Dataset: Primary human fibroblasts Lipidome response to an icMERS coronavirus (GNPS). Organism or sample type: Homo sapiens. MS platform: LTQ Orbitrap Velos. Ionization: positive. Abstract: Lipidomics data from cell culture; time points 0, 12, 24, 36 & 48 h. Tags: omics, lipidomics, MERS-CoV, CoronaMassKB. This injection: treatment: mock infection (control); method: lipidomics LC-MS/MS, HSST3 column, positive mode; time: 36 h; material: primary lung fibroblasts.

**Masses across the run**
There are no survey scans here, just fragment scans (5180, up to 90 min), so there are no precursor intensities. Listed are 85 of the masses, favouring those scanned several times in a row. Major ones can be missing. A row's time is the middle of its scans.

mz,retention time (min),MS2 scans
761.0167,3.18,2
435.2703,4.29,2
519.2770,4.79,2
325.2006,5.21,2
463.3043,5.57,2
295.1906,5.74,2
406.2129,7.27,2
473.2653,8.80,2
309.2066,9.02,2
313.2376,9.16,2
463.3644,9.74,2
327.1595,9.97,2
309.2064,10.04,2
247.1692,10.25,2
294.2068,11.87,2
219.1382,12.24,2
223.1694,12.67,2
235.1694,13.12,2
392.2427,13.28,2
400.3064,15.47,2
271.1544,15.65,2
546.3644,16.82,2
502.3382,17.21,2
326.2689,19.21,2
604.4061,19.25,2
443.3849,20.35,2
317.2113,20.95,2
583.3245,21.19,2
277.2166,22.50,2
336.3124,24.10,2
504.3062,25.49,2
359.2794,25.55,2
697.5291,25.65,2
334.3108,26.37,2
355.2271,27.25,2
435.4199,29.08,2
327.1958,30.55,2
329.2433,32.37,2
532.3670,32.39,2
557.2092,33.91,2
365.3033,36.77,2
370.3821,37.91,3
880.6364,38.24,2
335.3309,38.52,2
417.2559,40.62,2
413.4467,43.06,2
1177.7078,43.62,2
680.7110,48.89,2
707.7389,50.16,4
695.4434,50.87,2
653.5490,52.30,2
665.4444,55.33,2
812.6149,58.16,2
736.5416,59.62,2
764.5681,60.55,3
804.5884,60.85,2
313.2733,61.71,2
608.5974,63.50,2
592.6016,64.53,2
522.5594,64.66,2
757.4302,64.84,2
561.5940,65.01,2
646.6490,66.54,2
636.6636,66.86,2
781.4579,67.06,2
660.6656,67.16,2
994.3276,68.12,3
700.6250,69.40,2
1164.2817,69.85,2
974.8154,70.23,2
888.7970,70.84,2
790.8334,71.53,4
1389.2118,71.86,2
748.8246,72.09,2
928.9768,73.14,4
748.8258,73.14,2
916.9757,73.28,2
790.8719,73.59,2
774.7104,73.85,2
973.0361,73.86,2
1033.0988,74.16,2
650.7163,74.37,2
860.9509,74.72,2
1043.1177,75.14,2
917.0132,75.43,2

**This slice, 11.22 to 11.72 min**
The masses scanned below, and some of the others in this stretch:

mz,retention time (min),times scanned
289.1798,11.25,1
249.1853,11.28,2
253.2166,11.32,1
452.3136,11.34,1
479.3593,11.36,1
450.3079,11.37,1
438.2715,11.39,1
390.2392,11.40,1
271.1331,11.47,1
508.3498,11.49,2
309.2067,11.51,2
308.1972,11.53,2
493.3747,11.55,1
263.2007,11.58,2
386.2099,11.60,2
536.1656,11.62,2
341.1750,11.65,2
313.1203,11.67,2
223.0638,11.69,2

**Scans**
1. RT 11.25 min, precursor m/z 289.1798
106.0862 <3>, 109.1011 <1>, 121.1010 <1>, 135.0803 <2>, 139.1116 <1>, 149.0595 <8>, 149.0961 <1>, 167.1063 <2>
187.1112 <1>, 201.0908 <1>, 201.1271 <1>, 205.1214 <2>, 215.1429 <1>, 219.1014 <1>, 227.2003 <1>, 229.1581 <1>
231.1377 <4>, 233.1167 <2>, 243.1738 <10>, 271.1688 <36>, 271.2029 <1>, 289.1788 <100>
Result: Likely formula C18H24O3 ([M+H]+, ion C18H25O3+).
Peak assignments: 135.0803 C9H11O+; 149.0595 C9H9O2+; 167.1063 C10H15O2+; 205.1214 C13H17O2+; 231.1377 C15H19O2+; 233.1167 C14H17O3+; 243.1738 C17H23O+; 271.1688 C18H23O2+; 289.1788 C18H25O3+ (precursor)

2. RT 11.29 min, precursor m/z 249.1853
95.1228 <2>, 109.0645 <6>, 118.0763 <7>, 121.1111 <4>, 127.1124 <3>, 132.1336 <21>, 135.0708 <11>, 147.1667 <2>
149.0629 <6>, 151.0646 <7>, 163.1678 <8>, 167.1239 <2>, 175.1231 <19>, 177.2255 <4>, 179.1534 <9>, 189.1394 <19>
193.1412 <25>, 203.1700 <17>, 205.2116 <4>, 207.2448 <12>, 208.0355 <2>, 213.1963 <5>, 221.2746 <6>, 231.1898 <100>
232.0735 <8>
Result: Composition C16H25O2+; not identified further. This scan alone may not settle the call. Some main peaks are unassigned, so the spectrum may be mixed.

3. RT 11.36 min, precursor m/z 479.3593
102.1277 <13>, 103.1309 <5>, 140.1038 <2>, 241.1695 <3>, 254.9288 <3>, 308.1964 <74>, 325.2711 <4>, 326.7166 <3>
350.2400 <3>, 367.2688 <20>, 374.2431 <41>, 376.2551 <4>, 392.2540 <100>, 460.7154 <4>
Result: Fragments with one fitting formula: 102.1277 C6H16N+. Tentative formulas, best first: C26H47N4O4+, score 0.09.

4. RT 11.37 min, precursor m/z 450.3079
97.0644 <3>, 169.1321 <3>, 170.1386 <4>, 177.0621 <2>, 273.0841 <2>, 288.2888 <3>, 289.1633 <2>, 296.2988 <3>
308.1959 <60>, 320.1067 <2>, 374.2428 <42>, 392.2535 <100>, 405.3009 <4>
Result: Not annotated.

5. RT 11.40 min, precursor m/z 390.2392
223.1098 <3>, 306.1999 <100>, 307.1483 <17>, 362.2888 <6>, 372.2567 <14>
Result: Ion formula probably C21H32N3O4+. This scan alone may not settle the call. Some main peaks are unassigned, so the spectrum may be mixed.

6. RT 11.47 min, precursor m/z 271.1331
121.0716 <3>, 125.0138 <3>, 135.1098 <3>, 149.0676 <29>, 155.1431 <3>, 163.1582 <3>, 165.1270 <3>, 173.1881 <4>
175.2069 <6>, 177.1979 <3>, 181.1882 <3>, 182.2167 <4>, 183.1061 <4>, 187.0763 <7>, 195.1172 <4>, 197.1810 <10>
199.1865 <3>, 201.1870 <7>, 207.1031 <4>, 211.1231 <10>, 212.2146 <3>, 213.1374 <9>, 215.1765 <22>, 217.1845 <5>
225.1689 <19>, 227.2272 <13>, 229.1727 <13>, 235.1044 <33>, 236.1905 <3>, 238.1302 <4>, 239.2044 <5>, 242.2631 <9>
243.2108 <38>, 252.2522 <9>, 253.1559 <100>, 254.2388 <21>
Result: Ion formula probably C17H19O3+. This scan alone may not settle the call. Some main peaks are unassigned, so the spectrum may be mixed.

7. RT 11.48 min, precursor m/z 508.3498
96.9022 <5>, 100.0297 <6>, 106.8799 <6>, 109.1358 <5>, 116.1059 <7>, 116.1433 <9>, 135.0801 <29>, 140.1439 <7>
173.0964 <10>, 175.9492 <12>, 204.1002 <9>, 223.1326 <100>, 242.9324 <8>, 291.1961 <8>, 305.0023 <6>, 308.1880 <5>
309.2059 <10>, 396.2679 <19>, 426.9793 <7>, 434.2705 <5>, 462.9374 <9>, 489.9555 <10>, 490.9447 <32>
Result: Fragments with one fitting formula: 140.1439 C9H18N+, 116.1433 C7H18N+.

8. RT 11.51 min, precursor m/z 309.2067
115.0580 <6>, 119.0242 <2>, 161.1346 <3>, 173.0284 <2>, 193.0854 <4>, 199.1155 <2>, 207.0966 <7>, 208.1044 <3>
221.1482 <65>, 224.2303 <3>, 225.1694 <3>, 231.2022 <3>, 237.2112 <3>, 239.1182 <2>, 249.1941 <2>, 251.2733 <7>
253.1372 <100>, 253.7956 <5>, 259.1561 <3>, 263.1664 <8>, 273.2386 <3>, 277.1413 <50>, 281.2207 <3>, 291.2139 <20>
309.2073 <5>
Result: Composition C18H29O4+; not identified further. This scan alone may not settle the call. Some main peaks are unassigned, so the spectrum may be mixed.

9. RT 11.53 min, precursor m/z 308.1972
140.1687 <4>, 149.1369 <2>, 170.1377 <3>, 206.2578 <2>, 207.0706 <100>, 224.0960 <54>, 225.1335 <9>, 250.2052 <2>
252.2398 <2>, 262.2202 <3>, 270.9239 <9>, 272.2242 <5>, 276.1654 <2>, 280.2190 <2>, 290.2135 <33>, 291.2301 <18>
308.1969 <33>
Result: Composition C16H26N3O3+; not identified further. This scan alone may not settle the call. Some main peaks are unassigned, so the spectrum may be mixed.

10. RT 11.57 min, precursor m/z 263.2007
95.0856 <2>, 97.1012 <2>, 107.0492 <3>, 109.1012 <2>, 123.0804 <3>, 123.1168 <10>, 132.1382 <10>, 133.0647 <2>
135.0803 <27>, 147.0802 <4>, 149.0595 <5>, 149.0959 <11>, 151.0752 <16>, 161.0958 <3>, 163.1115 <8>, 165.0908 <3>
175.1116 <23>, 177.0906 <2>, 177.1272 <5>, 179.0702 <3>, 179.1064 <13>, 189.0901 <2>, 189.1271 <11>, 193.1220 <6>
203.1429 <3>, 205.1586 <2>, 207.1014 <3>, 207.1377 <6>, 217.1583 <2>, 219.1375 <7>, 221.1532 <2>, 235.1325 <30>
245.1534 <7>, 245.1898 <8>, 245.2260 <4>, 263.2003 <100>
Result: Ion formula probably C17H27O2+.
Peak assignments: 95.0856 C7H11+; 97.1012 C7H13+; 107.0492 C7H7O+; 109.1012 C8H13+; 123.0804 C8H11O+; 123.1168 C9H15+; 133.0647 C9H9O+; 135.0803 C9H11O+; 147.0802 C10H11O+; 149.0595 C9H9O2+; 149.0959 C10H13O+; 151.0752 C9H11O2+; 161.0958 C11H13O+; 163.1115 C11H15O+; 165.0908 C10H13O2+; 175.1116 C12H15O+; 177.0906 C11H13O2+; 177.1272 C12H17O+; 179.1064 C11H15O2+; 189.1271 C13H17O+; 193.1220 C12H17O2+; 203.1429 C14H19O+; 205.1586 C14H21O+; 207.1377 C13H19O2+; 217.1583 C15H21O+; 219.1375 C14H19O2+; 221.1532 C14H21O2+; 245.1898 C17H25O+; 263.2003 C17H27O2+ (precursor)

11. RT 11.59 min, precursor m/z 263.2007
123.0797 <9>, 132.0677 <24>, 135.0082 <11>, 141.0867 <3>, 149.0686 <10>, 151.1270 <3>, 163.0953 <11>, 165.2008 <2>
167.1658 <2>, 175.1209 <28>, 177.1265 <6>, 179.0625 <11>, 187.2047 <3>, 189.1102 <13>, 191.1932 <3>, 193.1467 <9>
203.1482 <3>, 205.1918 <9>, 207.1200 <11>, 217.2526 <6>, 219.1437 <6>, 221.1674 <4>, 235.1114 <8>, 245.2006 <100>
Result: Ion formula probably C17H27O2+. This scan alone may not settle the call. Some main peaks are unassigned, so the spectrum may be mixed.

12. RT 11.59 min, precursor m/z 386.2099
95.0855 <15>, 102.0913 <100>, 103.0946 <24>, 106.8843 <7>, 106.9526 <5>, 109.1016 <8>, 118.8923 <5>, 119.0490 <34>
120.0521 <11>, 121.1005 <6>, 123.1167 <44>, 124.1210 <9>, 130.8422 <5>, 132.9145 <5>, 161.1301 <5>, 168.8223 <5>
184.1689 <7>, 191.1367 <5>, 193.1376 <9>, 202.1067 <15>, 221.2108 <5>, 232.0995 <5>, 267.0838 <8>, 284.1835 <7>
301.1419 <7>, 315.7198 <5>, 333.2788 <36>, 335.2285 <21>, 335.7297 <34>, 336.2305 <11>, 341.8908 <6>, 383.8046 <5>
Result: Fragments with one fitting formula: 123.1167 C9H15+, 109.1016 C8H13+, 95.0855 C7H11+.

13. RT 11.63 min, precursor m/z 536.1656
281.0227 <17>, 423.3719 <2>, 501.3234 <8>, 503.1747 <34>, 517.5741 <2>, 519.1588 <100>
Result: Likely siloxane background ion. This scan alone may not settle the call.

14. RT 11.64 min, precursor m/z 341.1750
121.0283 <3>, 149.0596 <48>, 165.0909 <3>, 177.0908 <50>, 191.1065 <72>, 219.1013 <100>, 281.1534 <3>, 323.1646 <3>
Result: Composition C21H25O4+; not identified further.
Peak assignments: 149.0596 C9H9O2+; 177.0908 C11H13O2+; 191.1065 C12H15O2+; 219.1013 C13H15O3+

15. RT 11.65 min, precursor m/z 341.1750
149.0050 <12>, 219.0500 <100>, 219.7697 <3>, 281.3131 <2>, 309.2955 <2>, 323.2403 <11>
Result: Composition C21H25O4+; not identified further. This scan alone may not settle the call. Some main peaks are unassigned, so the spectrum may be mixed.

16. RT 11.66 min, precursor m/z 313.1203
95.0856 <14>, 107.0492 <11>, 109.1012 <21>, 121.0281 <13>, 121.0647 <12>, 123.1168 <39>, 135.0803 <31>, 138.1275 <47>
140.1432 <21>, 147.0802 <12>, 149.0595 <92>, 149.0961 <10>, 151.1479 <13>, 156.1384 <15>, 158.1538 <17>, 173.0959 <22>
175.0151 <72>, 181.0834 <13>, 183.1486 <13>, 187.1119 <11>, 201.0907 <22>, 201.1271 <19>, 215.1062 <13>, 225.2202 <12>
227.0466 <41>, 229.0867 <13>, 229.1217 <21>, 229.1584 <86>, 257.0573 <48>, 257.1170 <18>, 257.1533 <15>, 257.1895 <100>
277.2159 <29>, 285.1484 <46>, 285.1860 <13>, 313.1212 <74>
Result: Mass differences fit C4H8 to 257.0573. Fragments with one fitting formula: 151.1479 C11H19+, 140.1432 C9H18N+, 138.1275 C9H16N+, 123.1168 C9H15+, 109.1012 C8H13+, 95.0856 C7H11+.

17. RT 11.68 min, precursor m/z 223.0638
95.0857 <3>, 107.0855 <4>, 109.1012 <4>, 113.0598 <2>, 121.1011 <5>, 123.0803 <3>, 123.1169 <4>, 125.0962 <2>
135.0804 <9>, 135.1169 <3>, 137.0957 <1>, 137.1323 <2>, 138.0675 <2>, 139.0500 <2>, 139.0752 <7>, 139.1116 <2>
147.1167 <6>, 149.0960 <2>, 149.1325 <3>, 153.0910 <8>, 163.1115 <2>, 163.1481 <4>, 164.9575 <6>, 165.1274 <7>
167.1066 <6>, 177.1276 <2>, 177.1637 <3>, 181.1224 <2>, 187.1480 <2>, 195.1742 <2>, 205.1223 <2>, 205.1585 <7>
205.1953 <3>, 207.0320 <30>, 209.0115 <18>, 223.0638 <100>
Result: Fragments with one fitting formula: 107.0855 C8H11+, 95.0857 C7H11+.

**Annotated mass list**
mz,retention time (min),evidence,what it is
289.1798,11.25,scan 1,probably C18H24O3 [M+H]+
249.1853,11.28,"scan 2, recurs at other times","probably C16H25O2+ (the spectrum may be mixed) (perhaps background, or a peak's tail)"
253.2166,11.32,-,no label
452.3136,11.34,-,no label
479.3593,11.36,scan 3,no label
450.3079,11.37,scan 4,no label
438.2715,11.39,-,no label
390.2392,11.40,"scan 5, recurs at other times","tentatively C21H32N3O4+ (the spectrum may be mixed) (perhaps background, or a peak's tail)"
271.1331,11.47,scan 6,tentatively C17H19O3+ (the spectrum may be mixed)
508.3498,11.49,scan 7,no label
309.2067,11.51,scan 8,probably C18H29O4+ (the spectrum may be mixed)
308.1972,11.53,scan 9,probably C16H26N3O3+ (the spectrum may be mixed)
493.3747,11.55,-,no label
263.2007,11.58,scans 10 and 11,tentatively C17H27O2+
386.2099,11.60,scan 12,no label
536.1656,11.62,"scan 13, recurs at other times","probably a siloxane background ion (perhaps background, or a peak's tail)"
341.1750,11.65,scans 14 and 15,C21H25O4+
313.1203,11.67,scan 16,no label
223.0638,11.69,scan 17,no label